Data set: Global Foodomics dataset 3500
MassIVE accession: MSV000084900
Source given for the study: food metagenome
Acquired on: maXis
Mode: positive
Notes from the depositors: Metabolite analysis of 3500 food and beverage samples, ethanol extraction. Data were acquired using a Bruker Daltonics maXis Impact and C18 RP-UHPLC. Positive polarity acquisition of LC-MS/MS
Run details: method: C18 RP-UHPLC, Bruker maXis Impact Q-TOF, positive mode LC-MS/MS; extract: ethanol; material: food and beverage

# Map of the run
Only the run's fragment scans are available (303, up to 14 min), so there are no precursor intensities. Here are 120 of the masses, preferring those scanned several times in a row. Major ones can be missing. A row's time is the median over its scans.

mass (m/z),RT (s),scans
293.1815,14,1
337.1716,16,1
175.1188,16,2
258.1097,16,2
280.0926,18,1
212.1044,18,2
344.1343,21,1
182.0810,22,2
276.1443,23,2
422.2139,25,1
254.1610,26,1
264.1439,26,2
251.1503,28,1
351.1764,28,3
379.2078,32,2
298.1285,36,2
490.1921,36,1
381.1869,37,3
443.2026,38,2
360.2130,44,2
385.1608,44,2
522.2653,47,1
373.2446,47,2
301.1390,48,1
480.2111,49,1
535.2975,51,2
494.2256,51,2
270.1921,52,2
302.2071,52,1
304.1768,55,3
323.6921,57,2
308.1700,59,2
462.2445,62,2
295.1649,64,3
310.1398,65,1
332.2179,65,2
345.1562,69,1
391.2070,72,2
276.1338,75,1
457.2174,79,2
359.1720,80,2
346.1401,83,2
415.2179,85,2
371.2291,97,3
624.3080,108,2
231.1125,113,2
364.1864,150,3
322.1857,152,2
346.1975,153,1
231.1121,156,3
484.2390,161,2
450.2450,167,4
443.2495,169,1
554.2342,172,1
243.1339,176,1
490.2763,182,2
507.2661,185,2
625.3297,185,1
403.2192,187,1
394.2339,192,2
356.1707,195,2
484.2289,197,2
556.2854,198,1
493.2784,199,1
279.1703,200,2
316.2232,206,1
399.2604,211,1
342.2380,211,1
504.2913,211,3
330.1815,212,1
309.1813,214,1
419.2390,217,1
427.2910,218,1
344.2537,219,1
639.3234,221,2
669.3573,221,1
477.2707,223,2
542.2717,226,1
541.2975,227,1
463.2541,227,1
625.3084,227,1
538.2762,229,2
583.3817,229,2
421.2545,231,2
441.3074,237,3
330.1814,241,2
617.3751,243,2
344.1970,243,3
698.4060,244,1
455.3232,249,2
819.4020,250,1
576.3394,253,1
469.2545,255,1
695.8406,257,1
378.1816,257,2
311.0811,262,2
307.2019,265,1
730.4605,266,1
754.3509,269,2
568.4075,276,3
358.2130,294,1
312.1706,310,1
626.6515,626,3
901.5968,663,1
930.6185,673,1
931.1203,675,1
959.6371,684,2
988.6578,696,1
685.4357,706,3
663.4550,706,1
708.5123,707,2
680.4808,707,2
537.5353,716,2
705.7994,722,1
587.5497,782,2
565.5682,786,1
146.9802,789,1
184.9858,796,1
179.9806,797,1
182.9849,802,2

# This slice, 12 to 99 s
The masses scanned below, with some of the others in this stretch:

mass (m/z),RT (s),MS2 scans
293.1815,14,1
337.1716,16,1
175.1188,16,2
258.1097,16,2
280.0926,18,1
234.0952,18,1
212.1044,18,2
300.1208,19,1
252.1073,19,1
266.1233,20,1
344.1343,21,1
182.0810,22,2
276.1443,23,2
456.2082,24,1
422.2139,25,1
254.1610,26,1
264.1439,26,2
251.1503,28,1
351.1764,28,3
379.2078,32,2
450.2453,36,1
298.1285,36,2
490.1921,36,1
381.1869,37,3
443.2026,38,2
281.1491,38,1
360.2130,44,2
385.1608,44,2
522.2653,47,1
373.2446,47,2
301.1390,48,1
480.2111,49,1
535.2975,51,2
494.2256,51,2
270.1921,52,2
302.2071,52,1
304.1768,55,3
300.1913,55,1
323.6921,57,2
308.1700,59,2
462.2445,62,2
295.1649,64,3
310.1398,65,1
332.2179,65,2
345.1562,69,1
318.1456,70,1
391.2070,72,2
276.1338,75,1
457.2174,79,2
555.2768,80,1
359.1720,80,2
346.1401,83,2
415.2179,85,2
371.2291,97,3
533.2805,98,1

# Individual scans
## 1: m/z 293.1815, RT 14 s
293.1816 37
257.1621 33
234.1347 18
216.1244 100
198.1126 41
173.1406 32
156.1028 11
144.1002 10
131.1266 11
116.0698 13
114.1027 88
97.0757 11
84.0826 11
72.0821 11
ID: C11H25N4O5+; most likely C11H24N4O5 as [M+H]+. No structure assigned.
Possible structures for C11H24N4O5 [M+H]+ (probability):
NC(N)=NCCCCNCC(=O)C(O)C(O)C(O)CO (in silico) 0.06
NC(N)=NCCCCNC(C=O)C(O)C(O)C(O)CO (in silico) 0.05
something else 0.89
Peak assignments:
97.0757 C5H9N2+
114.1027 C5H12N3+
116.0698 C5H10NO2+
156.1028 C8H14NO2+
198.1126 C10H16NO3+
234.1347 C10H20NO5+ (CH5N3 lost)
257.1621 C11H21N4O3+ (2 H2O lost)
293.1816 C11H25N4O5+ precursor

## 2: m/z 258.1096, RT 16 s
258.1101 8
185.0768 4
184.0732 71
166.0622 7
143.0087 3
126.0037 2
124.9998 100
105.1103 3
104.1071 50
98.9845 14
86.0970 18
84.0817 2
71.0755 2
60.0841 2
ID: Neutral formula C8H20NO6P ([M+H]+); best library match Glycero-3-phosphocholine, SMILES C[N+](C)(C)CCOP(=O)([O-])OCC(O)CO. A positional isomer or stereoisomer could give the same spectrum.
Peak assignments:
86.0970 C5H12N+
98.9845 H4O4P+
104.1071 C5H14NO+ choline
124.9998 C2H6O4P+
166.0622 C5H13NO3P+ (piece *P(=O)([O-])OCC[N+](C)(C)C)
184.0732 C5H15NO4P+ phosphocholine head group
258.1101 C8H21NO6P+ precursor

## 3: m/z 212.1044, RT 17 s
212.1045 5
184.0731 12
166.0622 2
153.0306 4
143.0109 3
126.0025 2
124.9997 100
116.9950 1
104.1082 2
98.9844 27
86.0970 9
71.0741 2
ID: C7H19NO4P+; most likely C7H19NO4P as [M]+. No structure assigned.
Possible structures for C7H19NO4P [M]+ (probability):
2-[ethoxy(hydroxy)phosphoryl]oxyethyl-trimethylazanium, CCOP(=O)(O)OCC[N+](C)(C)C 0.34
something else 0.66
Peak assignments:
86.0970 C5H12N+
98.9844 H4O4P+
124.9997 C2H6O4P+ (C5H13N lost)
184.0731 C5H15NO4P+ (C2H4 lost)
212.1045 C7H19NO4P+ precursor

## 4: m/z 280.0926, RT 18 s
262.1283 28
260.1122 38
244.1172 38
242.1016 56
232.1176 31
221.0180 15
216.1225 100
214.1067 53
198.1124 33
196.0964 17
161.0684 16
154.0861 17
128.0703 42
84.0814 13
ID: Comes out with scan 2, and the two masses fit one molecule, C8H20NO6P, as [M+H]+ there and [M+Na]+ here. That would make the ion C8H20NNaO6P+.

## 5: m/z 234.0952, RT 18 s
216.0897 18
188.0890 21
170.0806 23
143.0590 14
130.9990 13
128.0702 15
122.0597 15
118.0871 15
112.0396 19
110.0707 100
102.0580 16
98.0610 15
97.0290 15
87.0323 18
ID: Mass differences fit CH2O2 to 188.0890. Small ions: 118.0871 C5H12NO2+, 110.0707 C5H8N3+. Commonly read as 110.0707 (histidine immonium), though other structures fit.

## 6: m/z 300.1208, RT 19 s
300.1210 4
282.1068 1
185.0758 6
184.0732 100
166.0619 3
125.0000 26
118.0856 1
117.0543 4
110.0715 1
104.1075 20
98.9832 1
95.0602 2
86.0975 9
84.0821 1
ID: Probably LPC 2:0, C10H22NO7P, as [M+H]+.
Peak assignments:
104.1075 C5H14NO+
117.0543 C5H9O3+
125.0000 C2H6O4P+
184.0732 C5H15NO4P+
300.1210 C10H23NO7P+ precursor

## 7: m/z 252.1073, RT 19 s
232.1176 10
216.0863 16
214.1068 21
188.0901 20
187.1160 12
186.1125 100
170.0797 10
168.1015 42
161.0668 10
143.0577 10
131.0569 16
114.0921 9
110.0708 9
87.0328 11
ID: Tentative composition C9H18NO7+. This scan alone may not settle the call.

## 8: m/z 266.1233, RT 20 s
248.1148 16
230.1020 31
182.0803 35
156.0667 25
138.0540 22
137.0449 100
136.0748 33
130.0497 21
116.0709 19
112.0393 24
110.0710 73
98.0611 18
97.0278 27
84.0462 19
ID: Tentative composition C10H20NO7+.
Possible structures for C10H19NO7 [M+H]+ (probability):
1-[(3-carboxypropyl)amino]-1-deoxy-fructofuranose, O=C(O)CCCNCC1(O)OC(CO)C(O)C1O 0.10
O=C(O)CCCNCC1(O)OCC(O)C(O)C1O 0.04
something else 0.86
Peak assignments:
97.0278 C5H5O2+
112.0393 C5H6NO2+
116.0709 C5H10NO2+
130.0497 C5H8NO3+
136.0748 C8H10NO+
137.0449 C4H9O5+
138.0540 C7H8NO2+
182.0803 C9H12NO3+
230.1020 C10H16NO5+ (2 H2O lost)

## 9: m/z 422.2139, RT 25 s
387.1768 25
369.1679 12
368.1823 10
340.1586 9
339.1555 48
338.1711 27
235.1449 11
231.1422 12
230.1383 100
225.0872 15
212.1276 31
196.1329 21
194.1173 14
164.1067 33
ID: C17H32N3O9+; most likely C17H31N3O9 as [M+H]+. No structure assigned.
Peak assignments:
164.1067 C10H14NO+
194.1173 C11H16NO2+
196.1329 C11H18NO2+
212.1276 C11H18NO3+
225.0872 C10H13N2O4+
230.1383 C11H20NO4+
338.1711 C16H24N3O5+
339.1555 C16H23N2O6+
368.1823 C17H26N3O6+ (3 H2O lost)
387.1768 C17H27N2O8+ (H2O + NH3 lost)

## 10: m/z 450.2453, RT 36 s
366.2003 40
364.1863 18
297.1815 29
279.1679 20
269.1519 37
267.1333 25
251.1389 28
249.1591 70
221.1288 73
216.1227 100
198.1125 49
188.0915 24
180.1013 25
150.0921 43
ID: Small ions: 150.0921 C9H12NO+.

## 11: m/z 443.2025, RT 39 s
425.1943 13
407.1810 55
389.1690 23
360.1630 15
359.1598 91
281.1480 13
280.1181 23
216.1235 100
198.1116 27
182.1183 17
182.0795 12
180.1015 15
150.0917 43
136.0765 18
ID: C20H31N2O9+; most likely C20H30N2O9 as [M+H]+. No structure assigned. Likely class: Carboxylic acids and derivatives.
Possible structures for C20H30N2O9 [M+H]+ (probability):
CC(C)C(NCC1(O)OCC(O)C(O)C1O)C(=O)NC(Cc1ccc(O)cc1)C(=O)O 0.18
CC(C)C(NCC(=O)C(O)C(O)C(O)CO)C(=O)NC(Cc1ccc(O)cc1)C(=O)O (in silico) 0.10
something else 0.72
Peak assignments:
136.0765 C8H10NO+
150.0917 C9H12NO+
180.1015 C10H14NO2+
182.1183 C10H16NO2+
198.1116 C10H16NO3+
216.1235 C10H18NO4+
280.1181 C14H18NO5+
281.1480 C14H21N2O4+
359.1598 C19H23N2O5+
389.1690 C20H25N2O6+ (3 H2O lost)
407.1810 C20H27N2O7+ (2 H2O lost)
425.1943 C20H29N2O8+ (H2O lost)

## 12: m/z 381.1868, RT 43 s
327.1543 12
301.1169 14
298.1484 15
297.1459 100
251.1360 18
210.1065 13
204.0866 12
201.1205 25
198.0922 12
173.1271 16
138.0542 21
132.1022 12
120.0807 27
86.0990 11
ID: C15H29N2O9+; most likely C15H28N2O9 as [M+H]+. No structure assigned. This scan alone may not settle the call.
Peak assignments:
120.0807 C8H10N+
132.1022 C6H14NO2+
138.0542 C7H8NO2+
198.0922 C13H12NO+
204.0866 C8H14NO5+
297.1459 C14H21N2O5+
301.1169 C13H19NO7+•
327.1543 C15H23N2O6+ (3 H2O lost)

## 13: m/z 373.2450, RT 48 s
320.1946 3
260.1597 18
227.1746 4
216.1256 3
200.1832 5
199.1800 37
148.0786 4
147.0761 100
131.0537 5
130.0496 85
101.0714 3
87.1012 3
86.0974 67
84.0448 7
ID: C17H33N4O5+; most likely C17H32N4O5 as [M+H]+. No structure assigned.
Possible structures for C17H32N4O5 [M+H]+ (probability):
Leu-Leu-Gln, CC(C)CC(N)C(=O)NC(CC(C)C)C(=O)NC(CCC(N)=O)C(=O)O 0.12
Ile-Ile-Gln, CCC(C)C(N)C(=O)NC(C(=O)NC(CCC(N)=O)C(=O)O)C(C)CC 0.09
Leu-Ile-Gln, CCC(C)C(NC(=O)C(N)CC(C)C)C(=O)NC(CCC(N)=O)C(=O)O 0.08
Ile-Leu-Gln, CCC(C)C(N)C(=O)NC(CC(C)C)C(=O)NC(CCC(N)=O)C(=O)O 0.07
something else 0.64
Peak assignments:
84.0448 C4H6NO+
130.0496 C5H8NO3+
147.0761 C5H11N2O3+
199.1800 C11H23N2O+
227.1746 C12H23N2O2+
260.1597 C11H22N3O4+

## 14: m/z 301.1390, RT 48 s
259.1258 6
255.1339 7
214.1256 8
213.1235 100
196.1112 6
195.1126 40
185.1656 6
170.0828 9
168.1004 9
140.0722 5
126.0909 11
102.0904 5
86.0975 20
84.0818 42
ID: C13H21N2O6+; most likely C13H20N2O6 as [M+H]+. No structure assigned.
Possible structures for C13H20N2O6 [M+H]+ (probability):
CC(=O)NC(CCCCN1C(=O)CCC1C(=O)O)C(=O)O (in silico) 0.09
CC(=O)NC(CCCCN1CC(C(=O)O)CC1=O)C(=O)O 0.06
something else 0.85
Peak assignments:
102.0904 C5H12NO+
126.0909 C7H12NO+
185.1656 C10H21N2O+
195.1126 C10H15N2O2+
213.1235 C10H17N2O3+ (C3H4O3 lost)
255.1339 C12H19N2O4+ (CH2O2 lost)

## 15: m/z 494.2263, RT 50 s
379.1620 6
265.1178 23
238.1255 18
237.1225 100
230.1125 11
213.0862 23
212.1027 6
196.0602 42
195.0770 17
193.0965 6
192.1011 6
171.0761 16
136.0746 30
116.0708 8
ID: Small ions: 171.0761 C7H11N2O3+, 116.0708 C5H10NO2+.

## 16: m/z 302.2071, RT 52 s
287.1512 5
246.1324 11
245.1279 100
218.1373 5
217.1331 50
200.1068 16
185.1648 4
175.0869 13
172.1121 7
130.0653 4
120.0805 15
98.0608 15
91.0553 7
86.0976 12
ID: Tentative composition C14H28N3O4+. Some main peaks are unassigned, so the spectrum may be mixed.

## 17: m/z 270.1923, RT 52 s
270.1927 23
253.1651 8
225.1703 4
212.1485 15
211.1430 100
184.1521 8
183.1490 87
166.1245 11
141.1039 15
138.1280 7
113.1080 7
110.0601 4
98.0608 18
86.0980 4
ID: C12H24N5O2+; most likely C12H23N5O2 as [M+H]+. No structure assigned. Likely class: Carboxylic acids and derivatives.
Possible structures for C12H23N5O2 [M+H]+ (probability):
cyclo(L-Leu-Arg), CC(C)CC1NC(=O)C(CCCNC(=N)N)NC1=O 0.44
CCC(C)C1NC(=O)C(CCCNC(=N)N)NC1=O (in silico) 0.07
something else 0.49
Peak assignments:
98.0608 C5H8NO+
113.1080 C6H13N2+
138.1280 C9H16N+
183.1490 C10H19N2O+ (C2H5N3O lost)
211.1430 C11H19N2O2+ (CH5N3 lost)
225.1703 C11H21N4O+ (CH3NO lost)
253.1651 C12H21N4O2+ (NH3 lost)
270.1927 C12H24N5O2+ precursor

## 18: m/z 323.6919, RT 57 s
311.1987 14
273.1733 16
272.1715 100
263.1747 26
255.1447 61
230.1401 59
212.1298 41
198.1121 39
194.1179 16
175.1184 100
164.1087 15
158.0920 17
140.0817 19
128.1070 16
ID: Unassigned.

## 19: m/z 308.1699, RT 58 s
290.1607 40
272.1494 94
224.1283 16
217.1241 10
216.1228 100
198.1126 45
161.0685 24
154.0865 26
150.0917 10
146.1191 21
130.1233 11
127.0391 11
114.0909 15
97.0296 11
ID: C13H26NO7+; most likely C13H25NO7 as [M+H]+. No structure assigned. Likely class: Carboxylic acids and derivatives.
Peak assignments:
114.0909 C6H12NO+
127.0391 C6H7O3+
130.1233 C7H16NO+
150.0917 C9H12NO+
154.0865 C8H12NO2+
198.1126 C10H16NO3+
216.1228 C10H18NO4+ (C3H8O3 lost)
224.1283 C12H18NO3+
272.1494 C13H22NO5+ (2 H2O lost)
290.1607 C13H24NO6+ (H2O lost)

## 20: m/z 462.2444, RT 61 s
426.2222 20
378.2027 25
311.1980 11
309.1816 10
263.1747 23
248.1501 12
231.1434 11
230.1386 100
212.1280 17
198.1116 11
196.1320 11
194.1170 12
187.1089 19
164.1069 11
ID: C20H36N3O9+; most likely C20H35N3O9 as [M+H]+. No structure assigned.
Possible structures for C20H35N3O9 [M+H]+ (probability):
CCC(C)C(NCC(=O)C(O)C(O)C(O)CO)C(=O)N1CCCC1C(=O)NC(C)C(=O)O (in silico) 0.09
CC(C)CC(NCC(=O)C(O)C(O)C(O)CO)C(=O)N1CCCC1C(=O)NC(C)C(=O)O (in silico) 0.09
something else 0.82
Peak assignments:
164.1069 C10H14NO+
194.1170 C11H16NO2+
196.1320 C11H18NO2+
198.1116 C10H16NO3+
212.1280 C11H18NO3+
230.1386 C11H20NO4+
248.1501 C11H22NO5+
263.1747 C15H23N2O2+
309.1816 C16H25N2O4+
311.1980 C16H27N2O4+
378.2027 C19H28N3O5+
426.2222 C20H32N3O7+ (2 H2O lost)

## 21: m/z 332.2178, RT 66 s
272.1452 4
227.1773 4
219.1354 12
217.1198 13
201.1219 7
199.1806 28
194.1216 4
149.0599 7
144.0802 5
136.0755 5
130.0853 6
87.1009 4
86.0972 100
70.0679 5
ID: C15H30N3O5+; most likely C15H29N3O5 as [M+H]+. No structure assigned.
Peak assignments:
86.0972 C5H12N+
130.0853 C6H12NO2+
136.0755 C8H10NO+
144.0802 C10H10N+
149.0599 C9H9O2+
199.1806 C11H23N2O+
217.1198 C12H15N3O+•
219.1354 C12H17N3O+•

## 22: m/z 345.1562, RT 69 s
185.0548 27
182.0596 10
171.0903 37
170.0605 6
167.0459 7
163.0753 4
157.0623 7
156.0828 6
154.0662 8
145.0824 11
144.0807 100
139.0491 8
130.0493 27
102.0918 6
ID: Small ions: 144.0807 C10H10N+, 130.0493 C5H8NO3+, 102.0918 C5H12NO+.

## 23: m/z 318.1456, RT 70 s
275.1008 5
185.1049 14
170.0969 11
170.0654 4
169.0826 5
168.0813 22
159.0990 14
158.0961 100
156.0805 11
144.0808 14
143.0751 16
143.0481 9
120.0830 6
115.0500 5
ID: C16H20N3O4+; most likely C16H19N3O4 as [M+H]+. No structure assigned.
Possible structures for C16H19N3O4 [M+H]+ (probability):
CC1NC(C(=O)NC(CO)C(=O)O)Cc2c1[nH]c1ccccc21 (in silico) 0.19
something else 0.81
Peak assignments:
115.0500 C4H7N2O2+
144.0808 C10H10N+
156.0805 C11H10N+
158.0961 C11H12N+
168.0813 C12H10N+
170.0969 C12H12N+

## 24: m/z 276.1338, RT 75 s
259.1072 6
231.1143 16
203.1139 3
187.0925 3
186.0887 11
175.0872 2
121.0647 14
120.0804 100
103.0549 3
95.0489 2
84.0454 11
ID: Composition C14H18N3O3+; not identified further.
Peak assignments:
120.0804 C8H10N+
121.0647 C8H9O+
259.1072 C14H15N2O3+ (NH3 lost)

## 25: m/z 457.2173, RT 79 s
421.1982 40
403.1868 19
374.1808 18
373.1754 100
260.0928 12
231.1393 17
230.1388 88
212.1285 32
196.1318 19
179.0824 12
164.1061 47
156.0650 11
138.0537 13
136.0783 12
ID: C21H33N2O9+; most likely C21H32N2O9 as [M+H]+. No structure assigned. Likely class: Carboxylic acids and derivatives.
Peak assignments:
156.0650 C7H10NO3+
164.1061 C10H14NO+
179.0824 C9H11N2O2+
212.1285 C11H18NO3+
230.1388 C11H20NO4+
373.1754 C20H25N2O5+
403.1868 C21H27N2O6+ (3 H2O lost)
421.1982 C21H29N2O7+ (2 H2O lost)

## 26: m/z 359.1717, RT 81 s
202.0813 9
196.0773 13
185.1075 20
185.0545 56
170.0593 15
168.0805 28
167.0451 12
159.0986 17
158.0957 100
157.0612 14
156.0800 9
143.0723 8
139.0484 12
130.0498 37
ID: C18H23N4O4+; most likely C18H22N4O4 as [M+H]+. No structure assigned.
Possible structures for C18H22N4O4 [M+H]+ (probability):
CC1NC(C(=O)NC(CCC(N)=O)C(=O)O)Cc2c1[nH]c1ccccc21 (in silico) 0.18
something else 0.82
Peak assignments:
130.0498 C5H8NO3+
156.0800 C11H10N+
157.0612 C6H9N2O3+
158.0957 C11H12N+
167.0451 C7H7N2O3+
168.0805 C12H10N+
170.0593 C11H8NO+
185.0545 C7H9N2O4+
185.1075 C12H13N2+
202.0813 C7H12N3O4+

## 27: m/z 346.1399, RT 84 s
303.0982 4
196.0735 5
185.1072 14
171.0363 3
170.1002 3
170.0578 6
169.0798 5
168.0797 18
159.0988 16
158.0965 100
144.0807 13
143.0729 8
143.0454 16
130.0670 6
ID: C17H20N3O5+; most likely C17H19N3O5 as [M+H]+. No structure assigned. Likely class: Carboxylic acids and derivatives.
Possible structures for C17H19N3O5 [M+H]+ (probability):
CC1NC(C(=O)NC(CC(=O)O)C(=O)O)Cc2c1[nH]c1ccccc21 (in silico) 0.22
something else 0.78
Peak assignments:
143.0454 C5H7N2O3+
144.0807 C10H10N+
158.0965 C11H12N+
168.0797 C12H10N+
185.1072 C12H13N2+
303.0982 C15H15N2O5+ (C2H5N lost)

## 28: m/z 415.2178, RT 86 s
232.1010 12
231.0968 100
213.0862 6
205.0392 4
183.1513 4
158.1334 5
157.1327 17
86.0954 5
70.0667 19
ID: C18H31N4O7+; most likely C18H30N4O7 as [M+H]+. No structure assigned.
Peak assignments:
86.0954 C5H12N+
157.1327 C8H17N2O+
213.0862 C9H13N2O4+
231.0968 C9H15N2O5+

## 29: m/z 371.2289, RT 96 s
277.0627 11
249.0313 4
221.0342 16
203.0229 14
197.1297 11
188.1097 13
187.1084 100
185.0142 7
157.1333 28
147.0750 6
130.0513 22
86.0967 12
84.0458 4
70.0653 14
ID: Small ions: 86.0967 C5H12N+, 70.0653 C4H8N+.

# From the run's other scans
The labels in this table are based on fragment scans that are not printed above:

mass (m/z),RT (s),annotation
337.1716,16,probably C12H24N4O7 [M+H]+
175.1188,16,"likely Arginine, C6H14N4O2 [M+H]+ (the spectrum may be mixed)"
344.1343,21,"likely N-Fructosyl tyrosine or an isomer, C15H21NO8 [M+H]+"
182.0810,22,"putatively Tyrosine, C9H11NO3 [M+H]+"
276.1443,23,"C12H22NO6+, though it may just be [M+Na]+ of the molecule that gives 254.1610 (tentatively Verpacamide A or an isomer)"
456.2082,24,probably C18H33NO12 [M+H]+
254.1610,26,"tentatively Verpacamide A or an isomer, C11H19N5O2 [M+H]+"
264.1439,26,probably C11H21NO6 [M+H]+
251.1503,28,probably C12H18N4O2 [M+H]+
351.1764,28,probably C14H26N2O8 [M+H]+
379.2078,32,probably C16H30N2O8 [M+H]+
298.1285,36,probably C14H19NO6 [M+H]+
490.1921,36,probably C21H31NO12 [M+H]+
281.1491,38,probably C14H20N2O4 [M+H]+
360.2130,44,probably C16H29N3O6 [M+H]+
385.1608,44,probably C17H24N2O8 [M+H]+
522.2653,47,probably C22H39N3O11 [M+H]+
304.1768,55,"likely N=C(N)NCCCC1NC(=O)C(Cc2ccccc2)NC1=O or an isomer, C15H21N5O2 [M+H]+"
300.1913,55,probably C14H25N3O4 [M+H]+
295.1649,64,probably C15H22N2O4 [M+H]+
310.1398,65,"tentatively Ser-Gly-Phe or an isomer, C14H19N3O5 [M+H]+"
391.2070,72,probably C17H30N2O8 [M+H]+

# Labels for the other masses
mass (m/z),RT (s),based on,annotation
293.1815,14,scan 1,probably C11H24N4O5 [M+H]+
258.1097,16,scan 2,"putatively Glycero-3-phosphocholine, C8H20NO6P [M+H]+"
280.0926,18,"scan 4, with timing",probably [M+Na]+ of the molecule that gives 258.1097 (putatively Glycero-3-phosphocholine)
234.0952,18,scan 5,no label
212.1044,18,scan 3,probably C7H19NO4P [M]+
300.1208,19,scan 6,"likely LPC 2:0, C10H22NO7P [M+H]+, often an added standard"
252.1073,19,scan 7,tentatively C9H18NO7+
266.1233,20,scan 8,tentatively C10H20NO7+
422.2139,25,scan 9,probably C17H31N3O9 [M+H]+
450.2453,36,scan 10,no label
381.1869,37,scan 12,probably C15H28N2O9 [M+H]+
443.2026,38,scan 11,probably C20H30N2O9 [M+H]+
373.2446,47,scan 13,probably C17H32N4O5 [M+H]+
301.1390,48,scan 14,probably C13H20N2O6 [M+H]+
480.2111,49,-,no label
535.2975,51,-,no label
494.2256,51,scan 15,no label
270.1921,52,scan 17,probably C12H23N5O2 [M+H]+
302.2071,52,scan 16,tentatively C14H28N3O4+ (the spectrum may be mixed)
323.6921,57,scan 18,no label
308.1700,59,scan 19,probably C13H25NO7 [M+H]+
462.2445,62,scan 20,probably C20H35N3O9 [M+H]+
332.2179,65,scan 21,probably C15H29N3O5 [M+H]+
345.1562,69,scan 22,no label
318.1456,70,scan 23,probably C16H19N3O4 [M+H]+
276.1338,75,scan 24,C14H18N3O3+
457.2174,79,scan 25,probably C21H32N2O9 [M+H]+
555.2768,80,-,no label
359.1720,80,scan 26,probably C18H22N4O4 [M+H]+
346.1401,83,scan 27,probably C17H19N3O5 [M+H]+
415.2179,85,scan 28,probably C18H30N4O7 [M+H]+
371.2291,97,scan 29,no label
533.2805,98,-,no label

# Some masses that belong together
- At 16 s, 2 masses probably come from one molecule, putatively Glycero-3-phosphocholine (C8H20NO6P): 258.1097 [M+H]+ and 280.0926 [M+Na]+.